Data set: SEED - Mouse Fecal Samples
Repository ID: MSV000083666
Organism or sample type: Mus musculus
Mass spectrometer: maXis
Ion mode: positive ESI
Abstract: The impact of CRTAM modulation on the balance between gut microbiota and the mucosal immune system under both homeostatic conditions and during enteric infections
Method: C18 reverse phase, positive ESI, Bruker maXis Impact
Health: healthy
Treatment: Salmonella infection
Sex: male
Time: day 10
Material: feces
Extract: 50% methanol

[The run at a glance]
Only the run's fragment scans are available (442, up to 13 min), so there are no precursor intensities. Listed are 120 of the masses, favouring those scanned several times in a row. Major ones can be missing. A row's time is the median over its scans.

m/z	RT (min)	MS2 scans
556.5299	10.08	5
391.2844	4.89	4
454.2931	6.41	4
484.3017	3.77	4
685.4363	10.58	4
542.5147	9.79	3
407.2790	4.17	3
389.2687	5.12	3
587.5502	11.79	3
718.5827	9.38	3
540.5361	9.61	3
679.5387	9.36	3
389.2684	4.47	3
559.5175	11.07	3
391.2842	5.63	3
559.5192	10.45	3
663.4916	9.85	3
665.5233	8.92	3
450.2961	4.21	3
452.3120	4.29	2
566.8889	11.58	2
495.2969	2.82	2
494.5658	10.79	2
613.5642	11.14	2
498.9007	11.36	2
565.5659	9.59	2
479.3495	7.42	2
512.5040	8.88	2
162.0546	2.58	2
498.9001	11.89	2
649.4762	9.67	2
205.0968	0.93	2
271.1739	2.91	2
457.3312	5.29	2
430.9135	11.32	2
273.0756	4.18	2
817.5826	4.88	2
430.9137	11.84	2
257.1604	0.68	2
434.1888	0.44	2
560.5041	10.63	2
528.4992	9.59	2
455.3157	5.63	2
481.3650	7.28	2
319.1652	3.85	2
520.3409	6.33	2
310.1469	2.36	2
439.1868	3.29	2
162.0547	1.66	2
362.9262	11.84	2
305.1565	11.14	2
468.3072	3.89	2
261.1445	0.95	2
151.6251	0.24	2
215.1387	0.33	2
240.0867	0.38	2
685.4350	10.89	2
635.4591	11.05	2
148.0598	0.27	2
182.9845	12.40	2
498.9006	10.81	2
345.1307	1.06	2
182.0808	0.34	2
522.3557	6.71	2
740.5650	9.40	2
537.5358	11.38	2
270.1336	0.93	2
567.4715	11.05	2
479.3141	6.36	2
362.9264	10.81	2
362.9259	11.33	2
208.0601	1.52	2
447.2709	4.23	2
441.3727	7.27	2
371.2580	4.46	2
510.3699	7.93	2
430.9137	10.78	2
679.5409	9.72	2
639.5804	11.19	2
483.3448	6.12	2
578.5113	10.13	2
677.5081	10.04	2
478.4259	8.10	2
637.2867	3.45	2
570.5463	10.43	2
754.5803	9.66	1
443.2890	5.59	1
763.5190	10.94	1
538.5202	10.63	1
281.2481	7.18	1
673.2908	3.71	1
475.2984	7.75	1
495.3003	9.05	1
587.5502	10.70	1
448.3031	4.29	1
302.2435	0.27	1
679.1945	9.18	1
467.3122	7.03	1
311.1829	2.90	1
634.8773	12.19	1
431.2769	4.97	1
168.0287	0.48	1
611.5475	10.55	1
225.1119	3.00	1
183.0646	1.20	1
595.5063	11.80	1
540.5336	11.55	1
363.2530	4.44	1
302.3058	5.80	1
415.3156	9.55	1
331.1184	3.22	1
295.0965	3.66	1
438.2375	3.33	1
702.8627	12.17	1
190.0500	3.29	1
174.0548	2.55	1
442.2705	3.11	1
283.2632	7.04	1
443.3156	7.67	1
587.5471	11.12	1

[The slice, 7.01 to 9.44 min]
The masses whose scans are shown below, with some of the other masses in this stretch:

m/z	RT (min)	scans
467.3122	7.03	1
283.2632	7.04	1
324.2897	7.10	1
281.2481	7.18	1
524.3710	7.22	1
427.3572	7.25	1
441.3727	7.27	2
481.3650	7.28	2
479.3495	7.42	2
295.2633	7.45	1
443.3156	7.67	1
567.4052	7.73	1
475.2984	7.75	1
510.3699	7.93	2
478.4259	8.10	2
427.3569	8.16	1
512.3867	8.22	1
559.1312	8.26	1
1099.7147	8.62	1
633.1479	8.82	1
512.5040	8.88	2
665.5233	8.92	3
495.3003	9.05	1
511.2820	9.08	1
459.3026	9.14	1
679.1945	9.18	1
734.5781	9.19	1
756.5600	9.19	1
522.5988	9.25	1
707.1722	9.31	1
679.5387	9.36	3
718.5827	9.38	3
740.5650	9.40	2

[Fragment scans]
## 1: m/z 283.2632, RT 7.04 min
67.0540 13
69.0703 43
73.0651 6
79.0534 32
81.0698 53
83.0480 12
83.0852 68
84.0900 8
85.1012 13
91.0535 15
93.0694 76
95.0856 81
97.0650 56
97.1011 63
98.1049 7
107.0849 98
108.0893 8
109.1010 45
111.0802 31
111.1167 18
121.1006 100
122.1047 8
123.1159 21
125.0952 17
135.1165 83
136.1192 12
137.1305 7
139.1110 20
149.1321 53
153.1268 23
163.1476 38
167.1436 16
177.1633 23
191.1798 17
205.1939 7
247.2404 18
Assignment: Ion formula C18H35O2+; adduct and structure open.
Fragment ions: 67.0540 = C5H7+; 69.0703 = C5H9+; 73.0651 = C4H9O+; 79.0534 = C6H7+; 81.0698 = C6H9+; 83.0480 = C5H7O+; 83.0852 = C6H11+; 85.1012 = C6H13+; 91.0535 = C7H7+; 93.0694 = C7H9+; 95.0856 = C7H11+; 97.0650 = C6H9O+; 97.1011 = C7H13+; 107.0849 = C8H11+; 109.1010 = C8H13+; 111.0802 = C7H11O+; 111.1167 = C8H15+; 121.1006 = C9H13+; 123.1159 = C9H15+; 125.0952 = C8H13O+; 135.1165 = C10H15+; 139.1110 = C9H15O+; 149.1321 = C11H17+; 153.1268 = C10H17O+; 167.1436 = C11H19O+; 205.1939 = C15H25+; 247.2404 = C18H31+ (loss of 2 H2O)

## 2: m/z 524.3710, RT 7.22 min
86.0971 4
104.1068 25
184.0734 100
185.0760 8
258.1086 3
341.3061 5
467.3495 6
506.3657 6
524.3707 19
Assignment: LPC 18:0, C26H54NO7P, [M+H]+; lysophosphatidylcholine by its class-specific fragments.
Fragment ions: 104.1068 = C5H14NO+; 184.0734 = C5H15NO4P+; 467.3495 = C24H52O6P+ (loss of C2H3NO); 524.3707 = precursor

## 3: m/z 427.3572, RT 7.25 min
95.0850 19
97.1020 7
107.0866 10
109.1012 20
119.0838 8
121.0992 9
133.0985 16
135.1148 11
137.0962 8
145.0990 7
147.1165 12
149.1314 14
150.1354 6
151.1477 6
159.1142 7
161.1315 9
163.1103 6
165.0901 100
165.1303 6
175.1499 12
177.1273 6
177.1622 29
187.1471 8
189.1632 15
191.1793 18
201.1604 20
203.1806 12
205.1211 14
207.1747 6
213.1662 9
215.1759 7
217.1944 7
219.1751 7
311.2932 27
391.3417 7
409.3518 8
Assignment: Ion formula C29H47O2+; adduct and structure open.
Fragment ions: 95.0850 = C7H11+; 109.1012 = C8H13+; 137.0962 = C9H13O+; 147.1165 = C11H15+; 149.1314 = C11H17+; 151.1477 = C11H19+; 161.1315 = C12H17+; 165.0901 = C10H13O2+; 177.1273 = C12H17O+; 187.1471 = C14H19+; 189.1632 = C14H21+; 191.1793 = C14H23+; 205.1211 = C13H17O2+; 207.1747 = C14H23O+; 217.1944 = C16H25+; 311.2932 = C20H39O2+

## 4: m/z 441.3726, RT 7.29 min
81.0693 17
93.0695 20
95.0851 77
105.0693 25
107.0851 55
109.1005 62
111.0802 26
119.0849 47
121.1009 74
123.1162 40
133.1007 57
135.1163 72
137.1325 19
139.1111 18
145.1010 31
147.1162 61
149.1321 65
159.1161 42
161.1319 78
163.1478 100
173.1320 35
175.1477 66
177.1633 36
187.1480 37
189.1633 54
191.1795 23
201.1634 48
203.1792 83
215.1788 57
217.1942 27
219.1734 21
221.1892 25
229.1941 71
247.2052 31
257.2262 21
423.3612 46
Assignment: [M+H]+, C30H48O2, CC1(C)C=CC2(C)CCC3(C)C(=CCC4C5(C)CCC(O)C(C)(CO)C5CCC43C)C2C1, Soyaspongenol C [level 2].
Fragment ions: 81.0693 = C6H9+; 93.0695 = C7H9+; 95.0851 = C7H11+; 105.0693 = C8H9+; 107.0851 = C8H11+; 109.1005 = C8H13+; 111.0802 = C7H11O+; 119.0849 = C9H11+; 121.1009 = C9H13+; 123.1162 = C9H15+; 133.1007 = C10H13+; 135.1163 = C10H15+; 137.1325 = C10H17+; 145.1010 = C11H13+; 147.1162 = C11H15+; 149.1321 = C11H17+; 159.1161 = C12H15+; 161.1319 = C12H17+; 163.1478 = C12H19+; 173.1320 = C13H17+; 175.1477 = C13H19+; 177.1633 = C13H21+; 187.1480 = C14H19+; 189.1633 = C14H21+; 191.1795 = C14H23+; 201.1634 = C15H21+; 203.1792 = C15H23+; 215.1788 = C16H23+; 217.1942 = C16H25+; 219.1734 = C15H23O+; 221.1892 = C15H25O+; 229.1941 = C17H25+; 247.2052 = C17H27O+; 257.2262 = C19H29+; 423.3612 = C30H47O+ (loss of H2O)

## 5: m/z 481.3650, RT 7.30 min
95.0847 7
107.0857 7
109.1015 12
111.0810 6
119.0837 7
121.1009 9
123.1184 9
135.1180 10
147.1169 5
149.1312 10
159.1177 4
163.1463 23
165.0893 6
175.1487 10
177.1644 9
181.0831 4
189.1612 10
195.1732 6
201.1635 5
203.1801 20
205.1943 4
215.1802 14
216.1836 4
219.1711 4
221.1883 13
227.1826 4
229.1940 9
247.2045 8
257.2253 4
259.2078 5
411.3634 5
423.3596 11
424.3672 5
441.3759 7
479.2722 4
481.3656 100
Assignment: By mass alone: 147.1169 C11H15+, 121.1009 C9H13+, 111.0810 C7H11O+, 109.1015 C8H13+, 107.0857 C8H11+, 95.0847 C7H11+.

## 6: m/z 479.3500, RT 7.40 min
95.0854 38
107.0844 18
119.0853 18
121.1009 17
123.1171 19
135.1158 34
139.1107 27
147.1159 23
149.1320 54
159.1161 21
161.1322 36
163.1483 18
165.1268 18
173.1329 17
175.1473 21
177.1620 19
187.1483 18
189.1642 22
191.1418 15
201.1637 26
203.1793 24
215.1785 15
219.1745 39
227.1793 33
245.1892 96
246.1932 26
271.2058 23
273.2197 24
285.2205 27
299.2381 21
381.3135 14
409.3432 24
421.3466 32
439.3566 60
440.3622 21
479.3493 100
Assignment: By mass alone: 173.1329 C13H17+, 163.1483 C12H19+, 161.1322 C12H17+, 159.1161 C12H15+, 149.1320 C11H17+, 147.1159 C11H15+, 135.1158 C10H15+, 123.1171 C9H15+, 121.1009 C9H13+, 119.0853 C9H11+, 95.0854 C7H11+. Tentative formulas, best first: C32H47O3+ 0.12. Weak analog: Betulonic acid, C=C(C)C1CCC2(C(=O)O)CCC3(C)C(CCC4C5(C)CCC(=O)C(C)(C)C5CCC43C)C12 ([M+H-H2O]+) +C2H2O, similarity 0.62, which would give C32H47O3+.

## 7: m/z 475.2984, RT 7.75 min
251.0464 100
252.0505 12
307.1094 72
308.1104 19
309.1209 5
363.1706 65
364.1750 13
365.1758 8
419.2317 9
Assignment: Ion C28H44O4P+, likely [M+H]+ of C28H43O4P; structure open. Class: Organic phosphoric acids and derivatives.
Fragment ions: 251.0464 = C12H12O4P+; 307.1094 = C16H20O4P+; 363.1706 = C20H28O4P+; 419.2317 = C24H36O4P+ (loss of C4H8)

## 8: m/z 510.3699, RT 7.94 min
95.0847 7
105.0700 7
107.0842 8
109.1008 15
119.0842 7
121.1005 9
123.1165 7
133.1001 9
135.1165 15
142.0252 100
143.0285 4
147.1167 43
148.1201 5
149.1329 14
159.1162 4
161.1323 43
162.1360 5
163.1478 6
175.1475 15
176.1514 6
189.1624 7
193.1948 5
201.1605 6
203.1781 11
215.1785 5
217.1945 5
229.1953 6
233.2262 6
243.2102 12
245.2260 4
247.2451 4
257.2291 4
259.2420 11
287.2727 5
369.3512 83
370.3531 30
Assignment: Level 2: C29H52NO4P | [M+H]+ | CC12CCC(OP(=O)(O)OCCN)CC1=CCC1C2CCC2(C)C(C(C)CCCC(C)C)CCC12.
Fragment ions: 95.0847 = C7H11+; 105.0700 = C8H9+; 109.1008 = C8H13+; 121.1005 = C9H13+; 123.1165 = C9H15+; 133.1001 = C10H13+; 135.1165 = C10H15+; 142.0252 = C2H9NO4P+; 147.1167 = C11H15+; 149.1329 = C11H17+; 159.1162 = C12H15+; 161.1323 = C12H17+; 163.1478 = C12H19+; 175.1475 = C13H19+; 189.1624 = C14H21+; 203.1781 = C15H23+; 215.1785 = C16H23+; 217.1945 = C16H25+; 229.1953 = C17H25+; 233.2262 = C17H29+; 243.2102 = C18H27+; 259.2420 = C19H31+; 287.2727 = C21H35+; 369.3512 = C27H45+

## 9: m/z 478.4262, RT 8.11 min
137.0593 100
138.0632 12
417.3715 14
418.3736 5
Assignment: Best ion formula, uncertain: C30H56NO3+. A better scan would help confirm this.
Fragment ions: 137.0593 = C8H9O2+; 417.3715 = C28H49O2+ (loss of C2H7NO)

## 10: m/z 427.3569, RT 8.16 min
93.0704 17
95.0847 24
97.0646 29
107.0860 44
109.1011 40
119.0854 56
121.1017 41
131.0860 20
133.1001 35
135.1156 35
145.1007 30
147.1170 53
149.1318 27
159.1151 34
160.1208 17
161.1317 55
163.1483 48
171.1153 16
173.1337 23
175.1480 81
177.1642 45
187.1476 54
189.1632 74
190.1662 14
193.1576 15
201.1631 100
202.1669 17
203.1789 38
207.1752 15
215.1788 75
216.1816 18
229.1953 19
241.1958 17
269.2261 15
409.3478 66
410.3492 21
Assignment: Ion formula C29H47O2+; adduct and structure open.
Fragment ions: 93.0704 = C7H9+; 95.0847 = C7H11+; 97.0646 = C6H9O+; 107.0860 = C8H11+; 109.1011 = C8H13+; 119.0854 = C9H11+; 121.1017 = C9H13+; 131.0860 = C10H11+; 133.1001 = C10H13+; 135.1156 = C10H15+; 145.1007 = C11H13+; 147.1170 = C11H15+; 149.1318 = C11H17+; 161.1317 = C12H17+; 163.1483 = C12H19+; 175.1480 = C13H19+; 177.1642 = C13H21+; 187.1476 = C14H19+; 189.1632 = C14H21+; 193.1576 = C13H21O+; 201.1631 = C15H21+; 203.1789 = C15H23+; 215.1788 = C16H23+; 229.1953 = C17H25+; 269.2261 = C20H29+

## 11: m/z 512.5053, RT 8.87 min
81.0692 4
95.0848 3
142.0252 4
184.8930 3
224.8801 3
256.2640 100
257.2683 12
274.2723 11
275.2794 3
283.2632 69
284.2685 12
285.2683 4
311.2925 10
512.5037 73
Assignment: Ion formula C32H66NO3+; adduct and structure open.
Fragment ions: 256.2640 = C16H34NO+; 274.2723 = C16H36NO2+; 283.2632 = C18H35O2+; 311.2925 = C20H39O2+; 512.5037 = precursor

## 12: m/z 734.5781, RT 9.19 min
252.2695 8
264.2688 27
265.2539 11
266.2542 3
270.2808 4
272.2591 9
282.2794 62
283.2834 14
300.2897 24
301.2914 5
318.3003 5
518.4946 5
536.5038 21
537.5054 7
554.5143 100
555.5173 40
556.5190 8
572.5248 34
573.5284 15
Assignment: Ion C40H80NO10+, likely [M+H]+ of C40H79NO10; structure open. Class: Sphingolipids.
Fragment ions: 264.2688 = C18H34N+; 272.2591 = C16H34NO2+; 282.2794 = C18H36NO+; 300.2897 = C18H38NO2+; 318.3003 = C18H40NO3+; 536.5038 = C34H66NO3+; 554.5143 = C34H68NO4+; 572.5248 = C34H70NO5+

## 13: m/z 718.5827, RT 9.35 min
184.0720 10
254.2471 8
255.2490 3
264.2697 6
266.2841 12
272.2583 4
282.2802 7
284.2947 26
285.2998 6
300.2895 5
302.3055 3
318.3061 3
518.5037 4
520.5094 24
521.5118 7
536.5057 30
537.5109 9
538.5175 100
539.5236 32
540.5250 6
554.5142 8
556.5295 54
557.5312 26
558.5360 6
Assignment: Likely the lipid HexCer 34:0;O3 (C40H79NO9, [M+H]+).
Fragment ions: 254.2471 = C16H32NO+; 266.2841 = C18H36N+; 272.2583 = C16H34NO2+; 284.2947 = C18H38NO+; 300.2895 = C18H38NO2+; 520.5094 = C34H66NO2+; 538.5175 = C34H68NO3+; 554.5142 = C34H68NO4+; 556.5295 = C34H70NO4+

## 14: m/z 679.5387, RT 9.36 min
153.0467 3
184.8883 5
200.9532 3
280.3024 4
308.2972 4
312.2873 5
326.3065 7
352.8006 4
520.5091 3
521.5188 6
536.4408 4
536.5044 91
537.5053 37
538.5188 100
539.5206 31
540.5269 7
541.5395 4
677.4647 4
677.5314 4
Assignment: Lipid PE-Cer 34:0;O3 (C36H75N2O7P, [M+H]+); chains and positions are not fixed.
Fragment ions: 536.4408 = C29H63NO5P+; 536.5044 = C34H66NO3+; 538.5188 = C34H68NO3+

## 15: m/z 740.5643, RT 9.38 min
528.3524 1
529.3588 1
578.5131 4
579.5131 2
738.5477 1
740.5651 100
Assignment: Elutes with scan 13, and the two masses fit one molecule, C40H79NO9, as [M+H]+ there and [M+Na]+ here. Lipid HexCer 34:0;O3 (C40H79NO9, [M+Na]+); chains and positions are not fixed. Another ion of the same compound would help confirm this.

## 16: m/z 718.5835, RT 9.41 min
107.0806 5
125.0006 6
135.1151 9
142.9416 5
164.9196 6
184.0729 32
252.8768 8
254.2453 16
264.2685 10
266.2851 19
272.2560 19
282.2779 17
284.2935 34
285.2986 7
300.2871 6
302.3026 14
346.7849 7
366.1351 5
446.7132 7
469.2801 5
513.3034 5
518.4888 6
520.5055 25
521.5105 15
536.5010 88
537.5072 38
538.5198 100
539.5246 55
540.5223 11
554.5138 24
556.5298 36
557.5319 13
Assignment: Precursor loses C6H10O5 to 556.5298, C6H12O6 to 538.5198. By mass alone: 107.0806 C3H11N2O2+. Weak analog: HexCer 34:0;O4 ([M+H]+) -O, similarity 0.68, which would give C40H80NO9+.

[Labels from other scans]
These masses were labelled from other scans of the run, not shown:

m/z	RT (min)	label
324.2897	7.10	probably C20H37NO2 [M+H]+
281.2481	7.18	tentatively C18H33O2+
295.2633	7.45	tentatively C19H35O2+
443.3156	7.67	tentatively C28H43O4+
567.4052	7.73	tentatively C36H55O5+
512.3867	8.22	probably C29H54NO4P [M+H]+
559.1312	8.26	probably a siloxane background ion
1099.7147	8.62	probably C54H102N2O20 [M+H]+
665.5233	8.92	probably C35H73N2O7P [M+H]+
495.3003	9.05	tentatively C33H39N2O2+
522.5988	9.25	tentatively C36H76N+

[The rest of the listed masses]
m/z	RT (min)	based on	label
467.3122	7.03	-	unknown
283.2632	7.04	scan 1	C18H35O2+
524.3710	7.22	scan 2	LPC 18:0, C26H54NO7P [M+H]+
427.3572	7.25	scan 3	C29H47O2+
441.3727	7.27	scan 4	putatively Soyaspongenol C, C30H48O2 [M+H]+
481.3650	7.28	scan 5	unknown
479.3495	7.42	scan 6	unknown
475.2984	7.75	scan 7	probably C28H43O4P [M+H]+
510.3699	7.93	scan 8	putatively CC(C)CCCC(C)C1CCC2C3CC=C4CC(OP(=O)(O)OCCN)CCC4(C)C3CCC12C, C29H52NO4P [M+H]+
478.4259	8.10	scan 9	tentatively C30H56NO3+
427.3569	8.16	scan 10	C29H47O2+
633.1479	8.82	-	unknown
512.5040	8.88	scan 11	C32H66NO3+
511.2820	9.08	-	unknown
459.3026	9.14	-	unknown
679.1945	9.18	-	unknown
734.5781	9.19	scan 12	probably C40H79NO10 [M+H]+
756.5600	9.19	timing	probably [M+Na]+ of the molecule that gives 734.5781 (C40H79NO10)
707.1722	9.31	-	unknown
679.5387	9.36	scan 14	PE-Cer 34:0;O3, C36H75N2O7P [M+H]+
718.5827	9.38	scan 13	likely HexCer 34:0;O3, C40H79NO9 [M+H]+
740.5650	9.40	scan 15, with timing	probably [M+Na]+ of the molecule that gives 718.5827 (likely HexCer 34:0;O3)

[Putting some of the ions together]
- At 9.19 min, 2 masses probably come from one molecule, C40H79NO10: 734.5781 [M+H]+ and 756.5600 [M+Na]+.
- At 9.38 min, 2 masses probably come from one molecule, likely HexCer 34:0;O3 (C40H79NO9): 718.5827 [M+H]+ and 740.5650 [M+Na]+.